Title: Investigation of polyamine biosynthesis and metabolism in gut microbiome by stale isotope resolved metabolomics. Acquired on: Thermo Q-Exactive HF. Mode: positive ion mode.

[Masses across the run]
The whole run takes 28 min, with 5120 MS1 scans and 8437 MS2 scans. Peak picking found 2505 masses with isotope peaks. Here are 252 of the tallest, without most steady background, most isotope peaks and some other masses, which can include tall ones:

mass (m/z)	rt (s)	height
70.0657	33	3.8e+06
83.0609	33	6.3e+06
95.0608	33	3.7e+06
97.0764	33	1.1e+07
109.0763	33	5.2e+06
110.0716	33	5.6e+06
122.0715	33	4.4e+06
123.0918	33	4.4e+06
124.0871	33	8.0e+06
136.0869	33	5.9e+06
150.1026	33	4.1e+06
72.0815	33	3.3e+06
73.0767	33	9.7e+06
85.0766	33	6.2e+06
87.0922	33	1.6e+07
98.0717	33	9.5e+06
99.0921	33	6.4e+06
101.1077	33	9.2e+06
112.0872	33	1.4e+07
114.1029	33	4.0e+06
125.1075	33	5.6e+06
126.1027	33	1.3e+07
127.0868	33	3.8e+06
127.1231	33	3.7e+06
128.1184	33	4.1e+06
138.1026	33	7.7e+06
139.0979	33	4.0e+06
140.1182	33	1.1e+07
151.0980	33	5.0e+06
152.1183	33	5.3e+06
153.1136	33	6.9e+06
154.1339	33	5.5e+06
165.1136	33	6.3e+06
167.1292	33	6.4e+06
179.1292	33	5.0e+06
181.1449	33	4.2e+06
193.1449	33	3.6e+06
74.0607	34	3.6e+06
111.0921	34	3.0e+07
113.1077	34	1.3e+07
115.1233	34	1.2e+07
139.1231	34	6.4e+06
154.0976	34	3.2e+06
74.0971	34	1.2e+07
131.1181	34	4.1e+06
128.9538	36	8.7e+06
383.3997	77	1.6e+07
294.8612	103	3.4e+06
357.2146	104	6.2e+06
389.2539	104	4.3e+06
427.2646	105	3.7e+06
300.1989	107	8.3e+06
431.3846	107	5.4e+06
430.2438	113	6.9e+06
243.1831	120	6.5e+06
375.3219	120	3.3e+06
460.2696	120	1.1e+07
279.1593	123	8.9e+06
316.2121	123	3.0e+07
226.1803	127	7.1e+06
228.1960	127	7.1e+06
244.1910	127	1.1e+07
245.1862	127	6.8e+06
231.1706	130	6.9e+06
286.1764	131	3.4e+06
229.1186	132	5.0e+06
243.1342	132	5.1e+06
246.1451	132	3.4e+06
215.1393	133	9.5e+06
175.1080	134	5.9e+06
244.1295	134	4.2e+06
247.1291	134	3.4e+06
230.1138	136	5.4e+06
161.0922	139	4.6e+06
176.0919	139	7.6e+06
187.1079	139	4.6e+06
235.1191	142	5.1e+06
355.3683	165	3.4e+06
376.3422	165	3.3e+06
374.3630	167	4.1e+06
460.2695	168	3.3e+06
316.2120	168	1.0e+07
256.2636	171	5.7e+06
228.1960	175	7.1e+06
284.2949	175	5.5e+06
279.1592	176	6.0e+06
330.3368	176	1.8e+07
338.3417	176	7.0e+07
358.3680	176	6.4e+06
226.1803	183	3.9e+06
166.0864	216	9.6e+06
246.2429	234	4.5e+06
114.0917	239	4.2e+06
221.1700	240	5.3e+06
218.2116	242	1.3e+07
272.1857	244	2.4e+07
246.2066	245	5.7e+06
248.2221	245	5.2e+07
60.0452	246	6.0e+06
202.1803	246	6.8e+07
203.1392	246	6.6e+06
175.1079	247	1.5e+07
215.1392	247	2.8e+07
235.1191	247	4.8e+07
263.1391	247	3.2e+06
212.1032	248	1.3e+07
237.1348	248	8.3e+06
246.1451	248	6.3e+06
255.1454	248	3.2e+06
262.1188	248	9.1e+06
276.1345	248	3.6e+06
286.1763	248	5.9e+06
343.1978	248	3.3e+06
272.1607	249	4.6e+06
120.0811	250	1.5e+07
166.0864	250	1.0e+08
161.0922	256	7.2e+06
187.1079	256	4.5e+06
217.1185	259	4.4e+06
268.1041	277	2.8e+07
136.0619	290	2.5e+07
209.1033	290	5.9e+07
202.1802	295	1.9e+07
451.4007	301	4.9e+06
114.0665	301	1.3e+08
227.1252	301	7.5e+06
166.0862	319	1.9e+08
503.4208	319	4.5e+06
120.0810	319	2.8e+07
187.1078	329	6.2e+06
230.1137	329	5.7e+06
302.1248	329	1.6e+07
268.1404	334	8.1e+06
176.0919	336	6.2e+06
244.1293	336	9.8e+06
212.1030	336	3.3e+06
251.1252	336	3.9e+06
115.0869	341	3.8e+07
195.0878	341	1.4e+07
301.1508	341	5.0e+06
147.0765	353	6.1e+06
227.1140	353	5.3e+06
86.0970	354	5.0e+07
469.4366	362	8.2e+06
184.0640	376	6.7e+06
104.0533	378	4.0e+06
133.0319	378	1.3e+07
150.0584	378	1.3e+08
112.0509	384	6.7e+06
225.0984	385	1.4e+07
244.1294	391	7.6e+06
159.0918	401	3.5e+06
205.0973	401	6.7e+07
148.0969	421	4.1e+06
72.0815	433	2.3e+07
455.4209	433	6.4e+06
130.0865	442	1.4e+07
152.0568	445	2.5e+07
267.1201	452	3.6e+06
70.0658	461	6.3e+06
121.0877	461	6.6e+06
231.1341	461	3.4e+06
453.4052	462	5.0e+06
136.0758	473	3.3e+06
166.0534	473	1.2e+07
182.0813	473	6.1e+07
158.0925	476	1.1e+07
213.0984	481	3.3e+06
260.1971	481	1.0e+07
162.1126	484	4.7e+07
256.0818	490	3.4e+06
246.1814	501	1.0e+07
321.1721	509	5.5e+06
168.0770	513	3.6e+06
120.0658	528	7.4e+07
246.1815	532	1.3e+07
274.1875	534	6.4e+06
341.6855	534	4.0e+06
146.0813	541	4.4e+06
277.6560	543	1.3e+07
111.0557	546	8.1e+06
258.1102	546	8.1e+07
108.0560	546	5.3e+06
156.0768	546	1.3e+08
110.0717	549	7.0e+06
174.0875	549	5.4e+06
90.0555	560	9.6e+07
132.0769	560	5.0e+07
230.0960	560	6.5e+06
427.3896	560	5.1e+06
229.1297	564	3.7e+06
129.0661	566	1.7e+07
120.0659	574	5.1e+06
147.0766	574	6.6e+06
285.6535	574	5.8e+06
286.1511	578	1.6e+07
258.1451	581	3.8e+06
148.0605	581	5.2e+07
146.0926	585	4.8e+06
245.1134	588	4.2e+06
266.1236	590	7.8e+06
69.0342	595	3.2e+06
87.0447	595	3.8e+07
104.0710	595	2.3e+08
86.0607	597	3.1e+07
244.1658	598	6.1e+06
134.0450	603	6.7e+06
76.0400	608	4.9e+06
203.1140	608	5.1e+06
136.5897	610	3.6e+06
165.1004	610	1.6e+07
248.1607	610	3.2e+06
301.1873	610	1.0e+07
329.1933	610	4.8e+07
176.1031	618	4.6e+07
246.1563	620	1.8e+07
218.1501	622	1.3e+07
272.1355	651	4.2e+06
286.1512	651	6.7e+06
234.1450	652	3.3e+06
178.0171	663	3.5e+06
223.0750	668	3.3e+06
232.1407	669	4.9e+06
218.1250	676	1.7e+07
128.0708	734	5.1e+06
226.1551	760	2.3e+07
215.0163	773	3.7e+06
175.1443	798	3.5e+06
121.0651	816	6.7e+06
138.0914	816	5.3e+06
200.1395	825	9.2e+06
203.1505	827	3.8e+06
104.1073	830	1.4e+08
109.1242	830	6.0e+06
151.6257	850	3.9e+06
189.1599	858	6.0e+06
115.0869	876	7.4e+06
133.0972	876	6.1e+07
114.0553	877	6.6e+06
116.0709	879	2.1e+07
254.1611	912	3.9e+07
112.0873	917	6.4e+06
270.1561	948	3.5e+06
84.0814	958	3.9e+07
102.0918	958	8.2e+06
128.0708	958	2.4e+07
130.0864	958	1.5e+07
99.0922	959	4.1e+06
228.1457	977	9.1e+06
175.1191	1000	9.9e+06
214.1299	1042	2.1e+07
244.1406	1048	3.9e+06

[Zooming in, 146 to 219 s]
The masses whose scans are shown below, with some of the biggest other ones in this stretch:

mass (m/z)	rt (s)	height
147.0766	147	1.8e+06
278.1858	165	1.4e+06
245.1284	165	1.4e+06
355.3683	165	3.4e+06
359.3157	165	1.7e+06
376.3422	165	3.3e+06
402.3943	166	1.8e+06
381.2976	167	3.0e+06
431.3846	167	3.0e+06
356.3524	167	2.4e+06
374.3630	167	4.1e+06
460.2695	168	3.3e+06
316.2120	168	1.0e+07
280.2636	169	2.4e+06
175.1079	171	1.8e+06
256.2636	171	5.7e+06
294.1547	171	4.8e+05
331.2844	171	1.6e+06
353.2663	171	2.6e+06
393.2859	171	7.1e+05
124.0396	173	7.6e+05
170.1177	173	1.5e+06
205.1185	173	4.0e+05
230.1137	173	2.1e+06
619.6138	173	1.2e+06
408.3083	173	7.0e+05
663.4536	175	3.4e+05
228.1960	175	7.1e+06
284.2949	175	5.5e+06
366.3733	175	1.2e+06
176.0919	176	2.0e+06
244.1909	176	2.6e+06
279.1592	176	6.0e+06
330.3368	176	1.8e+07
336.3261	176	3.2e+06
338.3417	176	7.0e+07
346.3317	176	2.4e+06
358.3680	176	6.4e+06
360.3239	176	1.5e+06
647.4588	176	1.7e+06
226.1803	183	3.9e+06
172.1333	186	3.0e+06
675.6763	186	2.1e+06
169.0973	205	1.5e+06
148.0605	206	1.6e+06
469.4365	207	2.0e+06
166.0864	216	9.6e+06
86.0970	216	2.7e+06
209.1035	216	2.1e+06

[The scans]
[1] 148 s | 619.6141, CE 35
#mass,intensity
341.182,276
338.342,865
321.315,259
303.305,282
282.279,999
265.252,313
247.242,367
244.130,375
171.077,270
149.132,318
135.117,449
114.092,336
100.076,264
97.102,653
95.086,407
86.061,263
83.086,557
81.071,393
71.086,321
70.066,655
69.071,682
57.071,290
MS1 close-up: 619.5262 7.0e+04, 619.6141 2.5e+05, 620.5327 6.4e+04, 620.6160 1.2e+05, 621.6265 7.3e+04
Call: Tentative composition C40H79N2O2+.
Peak assignments:
57.071 = C4H9+
69.071 = C5H9+
70.066 = C4H8N+
71.086 = C5H11+
81.071 = C6H9+
83.086 = C6H11+
86.061 = C4H8NO+
95.086 = C7H11+
97.102 = C7H13+
100.076 = C5H10NO+
114.092 = C6H12NO+
135.117 = C10H15+
149.132 = C11H17+
247.242 = C18H31+
282.279 = C18H36NO+
338.342 = C22H44NO+

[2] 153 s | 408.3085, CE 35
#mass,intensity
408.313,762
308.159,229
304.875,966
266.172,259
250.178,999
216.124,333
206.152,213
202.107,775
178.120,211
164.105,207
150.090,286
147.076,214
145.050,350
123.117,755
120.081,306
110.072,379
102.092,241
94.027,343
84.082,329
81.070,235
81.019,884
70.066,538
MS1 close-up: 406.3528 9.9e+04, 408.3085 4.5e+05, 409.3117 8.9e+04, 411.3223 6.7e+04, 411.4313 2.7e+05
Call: By mass alone: 123.117 C9H15+, 120.081 C8H10N+, 110.072 C5H8N3+, 102.092 C5H12NO+, 84.082 C5H10N+, 81.070 C6H9+, 70.066 C4H8N+. Possible markers: 120.081 (phenylalanine immonium), 110.072 (histidine immonium), 84.082 (lysine or pipecolate immonium). No formula scored well. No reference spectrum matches.

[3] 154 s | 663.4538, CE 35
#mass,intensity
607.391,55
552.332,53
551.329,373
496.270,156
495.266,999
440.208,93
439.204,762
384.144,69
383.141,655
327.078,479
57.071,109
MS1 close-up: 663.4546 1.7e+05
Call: [M+H]+ of C42H63O4P; probably Tris(2,4-di-tert-butylphenyl)phosphate, CC(C)(C)c1ccc(OP(=O)(Oc2ccc(C(C)(C)C)cc2C(C)(C)C)Oc2ccc(C(C)(C)C)cc2C(C)(C)C)c(C(C)(C)C)c1 or a near isomer.
Peak assignments:
57.071 = C4H9+
327.078 = C18H16O4P+
383.141 = C22H24O4P+
439.204 = C26H32O4P+
495.266 = C30H40O4P+
551.329 = C34H48O4P+
Chance of each structure for C42H63O4P [M+H]+:
Tris(2,4-di-tert-butylphenyl)phosphate, CC(C)(C)c1ccc(OP(=O)(Oc2ccc(C(C)(C)C)cc2C(C)(C)C)Oc2ccc(C(C)(C)C)cc2C(C)(C)C)c(C(C)(C)C)c1 (0.38)
tris(3,5-ditert-butylphenyl) phosphate, CC(C)(C)c1cc(OP(=O)(Oc2cc(C(C)(C)C)cc(C(C)(C)C)c2)Oc2cc(C(C)(C)C)cc(C(C)(C)C)c2)cc(C(C)(C)C)c1 (0.05)
tris[2-(2,4,4-trimethylpentan-2-yl)phenyl] phosphate, CC(C)(C)CC(C)(C)c1ccccc1OP(=O)(Oc1ccccc1C(C)(C)CC(C)(C)C)Oc1ccccc1C(C)(C)CC(C)(C)C (0.05)
not listed (0.52)

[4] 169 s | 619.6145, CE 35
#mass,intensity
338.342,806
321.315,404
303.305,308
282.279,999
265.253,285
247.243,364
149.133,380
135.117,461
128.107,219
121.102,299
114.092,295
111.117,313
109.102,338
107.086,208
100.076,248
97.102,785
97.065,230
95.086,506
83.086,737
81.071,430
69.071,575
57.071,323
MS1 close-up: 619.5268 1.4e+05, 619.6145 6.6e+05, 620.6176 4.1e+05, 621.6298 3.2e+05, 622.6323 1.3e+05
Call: Tentative composition C40H79N2O2+.
Peak assignments:
57.071 = C4H9+
69.071 = C5H9+
81.071 = C6H9+
83.086 = C6H11+
95.086 = C7H11+
97.065 = C6H9O+
97.102 = C7H13+
100.076 = C5H10NO+
107.086 = C8H11+
109.102 = C8H13+
111.117 = C8H15+
114.092 = C6H12NO+
121.102 = C9H13+
128.107 = C7H14NO+
135.117 = C10H15+
149.133 = C11H17+
247.243 = C18H31+
265.253 = C18H33O+
282.279 = C18H36NO+
303.305 = C22H39+
338.342 = C22H44NO+

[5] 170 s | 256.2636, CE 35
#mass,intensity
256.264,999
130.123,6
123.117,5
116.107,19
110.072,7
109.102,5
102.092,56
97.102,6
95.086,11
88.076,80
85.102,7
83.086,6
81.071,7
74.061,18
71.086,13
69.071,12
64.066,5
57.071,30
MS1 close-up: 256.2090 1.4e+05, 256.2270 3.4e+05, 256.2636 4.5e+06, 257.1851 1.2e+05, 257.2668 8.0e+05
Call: C16H33NO, seen as [M+H]+. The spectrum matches Palmitamide, C(CCCCCC)CCCCCCCCC(N)=O (MSI level 2). In shorthand, FA 16:0 amide. Chain isomers are possible.
Peak assignments:
57.071 = C4H9+
69.071 = C5H9+
71.086 = C5H11+
74.061 = C3H8NO+
81.071 = C6H9+
83.086 = C6H11+
85.102 = C6H13+
88.076 = C4H10NO+
95.086 = C7H11+
97.102 = C7H13+
102.092 = C5H12NO+
109.102 = C8H13+
116.107 = C6H14NO+
130.123 = C7H16NO+
256.264 = C16H34NO+ (precursor)

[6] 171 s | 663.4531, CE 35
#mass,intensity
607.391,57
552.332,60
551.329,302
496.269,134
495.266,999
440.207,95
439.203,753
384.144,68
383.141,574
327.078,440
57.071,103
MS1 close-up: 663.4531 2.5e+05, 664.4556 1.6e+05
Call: [M+H]+ of C42H63O4P; probably Tris(2,4-di-tert-butylphenyl)phosphate, CC(C)(C)c1ccc(OP(=O)(Oc2ccc(C(C)(C)C)cc2C(C)(C)C)Oc2ccc(C(C)(C)C)cc2C(C)(C)C)c(C(C)(C)C)c1 or a near isomer. Class: Organic phosphoric acids and derivatives.
Peak assignments:
57.071 = C4H9+
327.078 = C18H16O4P+
495.266 = C30H40O4P+
551.329 = C34H48O4P+
Chance of each structure for C42H63O4P [M+H]+:
Tris(2,4-di-tert-butylphenyl)phosphate, CC(C)(C)c1ccc(OP(=O)(Oc2ccc(C(C)(C)C)cc2C(C)(C)C)Oc2ccc(C(C)(C)C)cc2C(C)(C)C)c(C(C)(C)C)c1 (0.38)
tris(3,5-ditert-butylphenyl) phosphate, CC(C)(C)c1cc(OP(=O)(Oc2cc(C(C)(C)C)cc(C(C)(C)C)c2)Oc2cc(C(C)(C)C)cc(C(C)(C)C)c2)cc(C(C)(C)C)c1 (0.05)
tris[2-(2,4,4-trimethylpentan-2-yl)phenyl] phosphate, CC(C)(C)CC(C)(C)c1ccccc1OP(=O)(Oc1ccccc1C(C)(C)CC(C)(C)C)Oc1ccccc1C(C)(C)CC(C)(C)C (0.05)
not listed (0.52)

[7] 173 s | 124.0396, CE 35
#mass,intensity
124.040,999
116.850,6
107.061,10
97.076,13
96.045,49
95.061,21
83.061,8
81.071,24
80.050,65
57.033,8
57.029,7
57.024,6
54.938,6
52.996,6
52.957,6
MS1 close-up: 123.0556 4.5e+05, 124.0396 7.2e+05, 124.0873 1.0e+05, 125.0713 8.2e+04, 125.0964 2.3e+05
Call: [M+H]+ of C6H5NO2; best candidate, uncertain: nicotinic acid, O=C(O)c1cccnc1. Class: Pyridines and derivatives.
Peak assignments:
57.033 = C3H5O+ (loss of C3HNO)
80.050 = C5H6N+ (loss of CO2)
96.045 = C5H6NO+ (loss of CO)
124.040 = C6H6NO2+ (precursor)
Chance of each structure for C6H5NO2 [M+H]+:
nicotinic acid, O=C(O)c1cccnc1 (0.55)
Isonicotinic acid, O=C(O)c1ccncc1 (0.16)
1H-azepine-2,5-dione, O=c1cc[nH]c(=O)cc1 (0.03)
not listed (0.26)

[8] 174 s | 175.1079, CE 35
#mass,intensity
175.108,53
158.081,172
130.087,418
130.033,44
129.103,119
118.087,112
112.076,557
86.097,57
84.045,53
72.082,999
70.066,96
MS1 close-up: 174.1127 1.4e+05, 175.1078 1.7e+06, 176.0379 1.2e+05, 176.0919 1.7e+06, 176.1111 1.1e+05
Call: Tentatively Gly-Val, CC(C)C(NC(=O)CN)C(=O)O or a related isomer (C7H14N2O3, [M+H]+). Class: Carboxylic acids and derivatives.
Peak assignments:
70.066 = C4H8N+
72.082 = C4H10N+
84.045 = C4H6NO+ (loss of C3H9NO2)
86.097 = C5H12N+ (loss of C2H3NO3)
112.076 = C6H10NO+ (loss of CH5NO2)
118.087 = C5H12NO2+ (loss of C2H3NO)
129.103 = C6H13N2O+ (loss of CH2O2)
130.087 = C6H12NO2+ (loss of CH3NO)
158.081 = C7H12NO3+ (loss of NH3)
175.108 = C7H15N2O3+ (precursor)

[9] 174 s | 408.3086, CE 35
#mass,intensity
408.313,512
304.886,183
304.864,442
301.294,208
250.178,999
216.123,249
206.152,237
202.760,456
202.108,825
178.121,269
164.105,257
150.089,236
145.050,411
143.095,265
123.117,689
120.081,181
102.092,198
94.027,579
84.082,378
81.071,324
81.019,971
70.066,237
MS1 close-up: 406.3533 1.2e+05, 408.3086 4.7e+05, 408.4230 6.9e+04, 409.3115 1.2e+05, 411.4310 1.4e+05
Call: Tentative formulas, best first: C22H43NNaO4+ 0.54. If right, neutral C22H43NO4, [M+Na]+. Under C22H43NNaO4+: peaks explained: 250.178 C13H25NNaO2+, 216.123 C10H18NO4+, 206.152 C11H21NNaO+, 202.108 C9H16NO4+, 178.121 C9H17NNaO+, 164.105 C8H15NNaO+, 150.089 C7H13NNaO+, 145.050 C6H9O4+, 123.117 C9H15+, 120.081 C8H10N+, 102.092 C5H12NO+, 94.027 C3H5NNaO+, 84.082 C5H10N+, 81.071 C6H9+, 70.066 C4H8N+. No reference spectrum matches.

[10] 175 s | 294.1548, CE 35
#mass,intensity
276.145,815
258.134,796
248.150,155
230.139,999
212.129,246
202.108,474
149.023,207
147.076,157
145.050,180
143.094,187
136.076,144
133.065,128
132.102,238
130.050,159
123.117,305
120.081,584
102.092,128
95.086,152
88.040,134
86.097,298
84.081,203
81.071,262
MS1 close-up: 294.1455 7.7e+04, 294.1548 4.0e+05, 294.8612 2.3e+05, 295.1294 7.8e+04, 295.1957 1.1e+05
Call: C12H24NO7+; most likely C12H23NO7 as [M+H]+. No structure assigned.
Peak assignments:
81.071 = C6H9+
84.081 = C5H10N+
86.097 = C5H12N+
88.040 = C3H6NO2+
95.086 = C7H11+
102.092 = C5H12NO+
120.081 = C8H10N+
123.117 = C9H15+
130.050 = C5H8NO3+
132.102 = C6H14NO2+
133.065 = C9H9O+
136.076 = C8H10NO+
145.050 = C6H9O4+
149.023 = C8H5O3+
202.108 = C9H16NO4+ (loss of C3H8O3)
212.129 = C11H18NO3+
230.139 = C11H20NO4+ (loss of CH2O2 + H2O)
248.150 = C11H22NO5+ (loss of CH2O2)
258.134 = C12H20NO5+ (loss of 2 H2O)
276.145 = C12H22NO6+ (loss of H2O)
Chance of each structure for C12H23NO7 [M+H]+:
CC(C)CC(NC(C=O)C(O)C(O)C(O)CO)C(=O)O (0.14)
CCC(C)C(NC(C=O)C(O)C(O)C(O)CO)C(=O)O (in silico) (0.05)
not listed (0.81)

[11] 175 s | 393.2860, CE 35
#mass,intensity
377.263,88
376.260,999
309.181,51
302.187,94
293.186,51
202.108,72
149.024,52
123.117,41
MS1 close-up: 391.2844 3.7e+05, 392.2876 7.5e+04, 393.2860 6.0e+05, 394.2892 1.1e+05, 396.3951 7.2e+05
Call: [M+NH4]+ of C21H33N3O3; best candidate, uncertain: CC(C)(C)C(=O)Nc1cc(NC(=O)C(C)(C)C)cc(NC(=O)C(C)(C)C)c1. Class: Benzene and substituted derivatives.
Peak assignments:
123.117 = C9H15+
149.024 = C8H5O3+
376.260 = C21H34N3O3+ (loss of NH3)
Chance of each structure for C21H33N3O3 [M+NH4]+:
CC(C)(C)C(=O)Nc1cc(NC(=O)C(C)(C)C)cc(NC(=O)C(C)(C)C)c1 (0.63)
N-[3,5-bis(2-methylbutanoylamino)phenyl]-2-methylbutanamide, CCC(C)C(=O)Nc1cc(NC(=O)C(C)CC)cc(NC(=O)C(C)CC)c1 (0.05)
not listed (0.32)

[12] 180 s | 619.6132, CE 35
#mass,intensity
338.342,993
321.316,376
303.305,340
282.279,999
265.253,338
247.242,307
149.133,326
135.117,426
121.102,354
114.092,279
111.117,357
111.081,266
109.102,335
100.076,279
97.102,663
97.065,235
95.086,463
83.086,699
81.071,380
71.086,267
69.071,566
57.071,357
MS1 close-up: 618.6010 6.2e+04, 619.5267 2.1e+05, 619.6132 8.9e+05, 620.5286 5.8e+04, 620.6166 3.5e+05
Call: C40H79N2O2+; most likely C40H78N2O2 as [M+H]+. No structure assigned.
Peak assignments:
57.071 = C4H9+
69.071 = C5H9+
71.086 = C5H11+
81.071 = C6H9+
83.086 = C6H11+
95.086 = C7H11+
97.065 = C6H9O+
97.102 = C7H13+
100.076 = C5H10NO+
109.102 = C8H13+
111.081 = C7H11O+
111.117 = C8H15+
114.092 = C6H12NO+
121.102 = C9H13+
135.117 = C10H15+
149.133 = C11H17+
247.242 = C18H31+
265.253 = C18H33O+
282.279 = C18H36NO+
321.316 = C22H41O+
338.342 = C22H44NO+

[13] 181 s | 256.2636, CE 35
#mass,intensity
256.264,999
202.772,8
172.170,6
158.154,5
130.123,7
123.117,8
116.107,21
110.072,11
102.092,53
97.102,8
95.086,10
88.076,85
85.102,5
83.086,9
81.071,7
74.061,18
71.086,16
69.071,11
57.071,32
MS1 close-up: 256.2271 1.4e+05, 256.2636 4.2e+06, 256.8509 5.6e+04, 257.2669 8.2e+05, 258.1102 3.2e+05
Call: [M+H]+, C16H33NO, CCCCCCCCCCCCCCCC(N)=O, Palmitamide [level 2] In shorthand, FA 16:0 amide. The spectrum does not place double bonds or branches. Compound class: Lipids and lipid-like molecules > Fatty Acyls.
Peak assignments:
57.071 = C4H9+
69.071 = C5H9+
71.086 = C5H11+
74.061 = C3H8NO+
81.071 = C6H9+
83.086 = C6H11+
85.102 = C6H13+
88.076 = C4H10NO+
95.086 = C7H11+
97.102 = C7H13+
102.092 = C5H12NO+
116.107 = C6H14NO+
130.123 = C7H16NO+
158.154 = C9H20NO+ (loss of C7H14)
172.170 = C10H22NO+ (loss of C6H12)
256.264 = C16H34NO+ (precursor)

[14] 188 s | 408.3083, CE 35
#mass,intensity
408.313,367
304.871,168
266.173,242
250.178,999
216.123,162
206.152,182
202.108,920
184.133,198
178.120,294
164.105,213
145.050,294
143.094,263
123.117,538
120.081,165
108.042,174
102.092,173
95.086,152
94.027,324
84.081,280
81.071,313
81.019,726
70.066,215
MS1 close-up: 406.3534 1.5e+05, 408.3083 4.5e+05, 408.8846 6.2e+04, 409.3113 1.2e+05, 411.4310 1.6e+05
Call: By mass alone: 123.117 C9H15+, 120.081 C8H10N+, 102.092 C5H12NO+, 95.086 C7H11+, 84.081 C5H10N+, 81.071 C6H9+, 70.066 C4H8N+. Possible markers: 120.081 (phenylalanine immonium), 84.081 (lysine or pipecolate immonium), 70.066 (proline immonium). No formula scored well. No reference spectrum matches.

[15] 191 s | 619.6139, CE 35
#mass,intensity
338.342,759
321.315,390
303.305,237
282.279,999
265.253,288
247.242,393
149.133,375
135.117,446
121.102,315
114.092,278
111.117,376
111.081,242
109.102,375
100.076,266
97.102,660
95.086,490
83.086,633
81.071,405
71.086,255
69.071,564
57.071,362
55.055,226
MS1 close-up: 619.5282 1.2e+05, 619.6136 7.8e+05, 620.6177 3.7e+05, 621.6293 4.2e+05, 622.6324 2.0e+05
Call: Tentative composition C40H79N2O2+.
Peak assignments:
55.055 = C4H7+
57.071 = C4H9+
69.071 = C5H9+
71.086 = C5H11+
81.071 = C6H9+
83.086 = C6H11+
95.086 = C7H11+
97.102 = C7H13+
100.076 = C5H10NO+
109.102 = C8H13+
111.081 = C7H11O+
111.117 = C8H15+
114.092 = C6H12NO+
121.102 = C9H13+
135.117 = C10H15+
149.133 = C11H17+
247.242 = C18H31+
265.253 = C18H33O+
282.279 = C18H36NO+
303.305 = C22H39+
321.315 = C22H41O+
338.342 = C22H44NO+

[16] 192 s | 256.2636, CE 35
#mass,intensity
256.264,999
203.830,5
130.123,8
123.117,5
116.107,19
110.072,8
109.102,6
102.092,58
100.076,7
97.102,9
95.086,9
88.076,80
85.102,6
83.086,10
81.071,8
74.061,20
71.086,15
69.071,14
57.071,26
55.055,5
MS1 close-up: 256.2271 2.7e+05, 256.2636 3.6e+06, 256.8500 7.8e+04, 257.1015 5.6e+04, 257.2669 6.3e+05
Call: Level 2: Palmitamide | C16H33NO | [M+H]+ | CCCCCCCCCCCCCCCC(N)=O Chain isomers are possible.
Peak assignments:
55.055 = C4H7+
57.071 = C4H9+
69.071 = C5H9+
71.086 = C5H11+
74.061 = C3H8NO+
81.071 = C6H9+
83.086 = C6H11+
85.102 = C6H13+
88.076 = C4H10NO+
95.086 = C7H11+
97.102 = C7H13+
100.076 = C5H10NO+
102.092 = C5H12NO+
109.102 = C8H13+
116.107 = C6H14NO+
130.123 = C7H16NO+
256.264 = C16H34NO+ (precursor)

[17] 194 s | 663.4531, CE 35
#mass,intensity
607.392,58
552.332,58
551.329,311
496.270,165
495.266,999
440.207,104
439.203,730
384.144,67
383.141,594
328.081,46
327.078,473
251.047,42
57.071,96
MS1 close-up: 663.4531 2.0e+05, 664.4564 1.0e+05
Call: [M+H]+ of C42H63O4P; probably Tris(2,4-di-tert-butylphenyl)phosphate, CC(C)(C)c1ccc(OP(=O)(Oc2ccc(C(C)(C)C)cc2C(C)(C)C)Oc2ccc(C(C)(C)C)cc2C(C)(C)C)c(C(C)(C)C)c1 or a near isomer.

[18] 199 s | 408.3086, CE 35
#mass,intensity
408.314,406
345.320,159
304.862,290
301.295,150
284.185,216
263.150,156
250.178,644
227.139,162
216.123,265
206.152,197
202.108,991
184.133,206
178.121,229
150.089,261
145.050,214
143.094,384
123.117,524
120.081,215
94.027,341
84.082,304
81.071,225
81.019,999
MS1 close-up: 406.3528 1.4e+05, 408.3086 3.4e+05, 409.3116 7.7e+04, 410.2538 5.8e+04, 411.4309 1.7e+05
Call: By mass alone: 123.117 C9H15+, 120.081 C8H10N+, 84.082 C5H10N+, 81.071 C6H9+. Possible markers: 120.081 (phenylalanine immonium), 84.082 (lysine or pipecolate immonium). No formula scored well. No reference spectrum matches.

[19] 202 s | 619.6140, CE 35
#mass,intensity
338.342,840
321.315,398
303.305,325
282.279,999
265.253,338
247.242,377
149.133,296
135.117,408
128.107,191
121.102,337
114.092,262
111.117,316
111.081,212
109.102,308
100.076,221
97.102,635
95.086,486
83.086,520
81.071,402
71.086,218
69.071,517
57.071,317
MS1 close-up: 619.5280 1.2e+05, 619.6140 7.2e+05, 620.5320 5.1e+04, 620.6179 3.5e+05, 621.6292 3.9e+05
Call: Tentative composition C40H79N2O2+.
Peak assignments:
57.071 = C4H9+
69.071 = C5H9+
71.086 = C5H11+
81.071 = C6H9+
83.086 = C6H11+
95.086 = C7H11+
97.102 = C7H13+
100.076 = C5H10NO+
109.102 = C8H13+
111.081 = C7H11O+
111.117 = C8H15+
114.092 = C6H12NO+
121.102 = C9H13+
128.107 = C7H14NO+
135.117 = C10H15+
149.133 = C11H17+
247.242 = C18H31+
265.253 = C18H33O+
282.279 = C18H36NO+
303.305 = C22H39+
338.342 = C22H44NO+

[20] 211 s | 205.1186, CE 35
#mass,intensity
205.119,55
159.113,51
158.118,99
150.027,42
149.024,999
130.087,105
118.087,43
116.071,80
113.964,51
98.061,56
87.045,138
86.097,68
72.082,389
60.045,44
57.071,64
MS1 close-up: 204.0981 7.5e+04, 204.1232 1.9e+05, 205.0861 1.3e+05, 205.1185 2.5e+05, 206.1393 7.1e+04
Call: C8H17N2O4+; most likely C8H16N2O4 as [M+H]+. No structure assigned. Much of the strong signal is not assigned to this ion.

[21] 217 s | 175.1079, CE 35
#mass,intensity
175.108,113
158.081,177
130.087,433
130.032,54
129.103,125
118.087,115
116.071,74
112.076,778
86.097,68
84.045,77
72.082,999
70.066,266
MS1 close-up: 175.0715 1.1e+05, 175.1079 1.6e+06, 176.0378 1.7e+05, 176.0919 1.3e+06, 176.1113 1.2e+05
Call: Tentatively Gly-Val, CC(C)C(NC(=O)CN)C(=O)O or a related isomer (C7H14N2O3, [M+H]+). Class: Carboxylic acids and derivatives.
Peak assignments:
70.066 = C4H8N+
72.082 = C4H10N+
84.045 = C4H6NO+ (loss of C3H9NO2)
86.097 = C5H12N+ (loss of C2H3NO3)
112.076 = C6H10NO+ (loss of CH5NO2)
116.071 = C5H10NO2+ (loss of C2H5NO)
118.087 = C5H12NO2+ (loss of C2H3NO)
129.103 = C6H13N2O+ (loss of CH2O2)
130.087 = C6H12NO2+ (loss of CH3NO)
158.081 = C7H12NO3+ (loss of NH3)
175.108 = C7H15N2O3+ (precursor)

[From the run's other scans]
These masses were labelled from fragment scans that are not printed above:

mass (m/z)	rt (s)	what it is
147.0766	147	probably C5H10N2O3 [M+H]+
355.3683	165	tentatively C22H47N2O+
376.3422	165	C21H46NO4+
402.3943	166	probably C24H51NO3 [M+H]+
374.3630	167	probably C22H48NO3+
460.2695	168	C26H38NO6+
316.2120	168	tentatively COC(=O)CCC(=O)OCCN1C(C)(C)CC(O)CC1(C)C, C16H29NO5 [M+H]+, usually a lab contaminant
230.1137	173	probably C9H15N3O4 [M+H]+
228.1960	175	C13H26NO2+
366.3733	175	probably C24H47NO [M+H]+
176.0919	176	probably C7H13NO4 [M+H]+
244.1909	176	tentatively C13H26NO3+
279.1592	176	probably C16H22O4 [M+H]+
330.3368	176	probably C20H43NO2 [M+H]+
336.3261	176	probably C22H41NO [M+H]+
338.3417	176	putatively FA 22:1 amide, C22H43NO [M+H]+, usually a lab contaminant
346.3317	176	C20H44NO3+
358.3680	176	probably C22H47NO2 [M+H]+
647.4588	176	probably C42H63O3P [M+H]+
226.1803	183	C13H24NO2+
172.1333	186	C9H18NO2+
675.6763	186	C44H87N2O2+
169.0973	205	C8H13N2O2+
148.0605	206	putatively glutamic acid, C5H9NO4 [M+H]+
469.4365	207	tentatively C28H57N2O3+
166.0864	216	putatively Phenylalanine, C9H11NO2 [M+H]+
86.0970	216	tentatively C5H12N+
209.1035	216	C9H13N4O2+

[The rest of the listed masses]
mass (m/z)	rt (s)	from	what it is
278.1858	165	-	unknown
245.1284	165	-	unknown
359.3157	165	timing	probably [M+H]+ of the molecule that gives 376.3422 (C21H42O4)
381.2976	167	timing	probably [M+Na]+ of the molecule that gives 376.3422 (C21H42O4)
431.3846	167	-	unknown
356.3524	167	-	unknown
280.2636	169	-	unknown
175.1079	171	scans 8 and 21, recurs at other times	tentatively Gly-Val or an isomer, C7H14N2O3 [M+H]+ (perhaps background, or a peak's tail)
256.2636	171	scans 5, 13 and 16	putatively Palmitamide or an isomer, C16H33NO [M+H]+, usually a lab contaminant
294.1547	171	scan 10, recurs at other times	probably C12H23NO7 [M+H]+ (perhaps background, or a peak's tail)
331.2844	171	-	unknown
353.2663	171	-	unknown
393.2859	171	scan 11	tentatively CC(C)(C)C(=O)Nc1cc(NC(=O)C(C)(C)C)cc(NC(=O)C(C)(C)C)c1, C21H33N3O3 [M+NH4]+, usually a lab contaminant
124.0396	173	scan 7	tentatively nicotinic acid, C6H5NO2 [M+H]+
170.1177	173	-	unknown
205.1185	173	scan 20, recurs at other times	probably C8H16N2O4 [M+H]+ (the spectrum may be mixed) (perhaps background, or a peak's tail)
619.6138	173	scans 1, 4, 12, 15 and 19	probably C40H78N2O2 [M+H]+
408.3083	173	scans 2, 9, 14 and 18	unknown
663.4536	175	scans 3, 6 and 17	likely Tris(2,4-di-tert-butylphenyl)phosphate or an isomer, C42H63O4P [M+H]+, usually a lab contaminant
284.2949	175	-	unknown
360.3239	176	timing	probably [M+Na]+ of the molecule that gives 338.3417 (putatively FA 22:1 amide), usually a lab contaminant

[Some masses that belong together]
- At 165 s, 3 masses probably come from one molecule, C21H42O4: 376.3422 [M+NH4]+, 359.3157 [M+H]+ and 381.2976 [M+Na]+.
- At 176 s, 2 masses probably come from one molecule, putatively FA 22:1 amide (C22H43NO), usually a lab contaminant: 338.3417 [M+H]+ and 360.3239 [M+Na]+.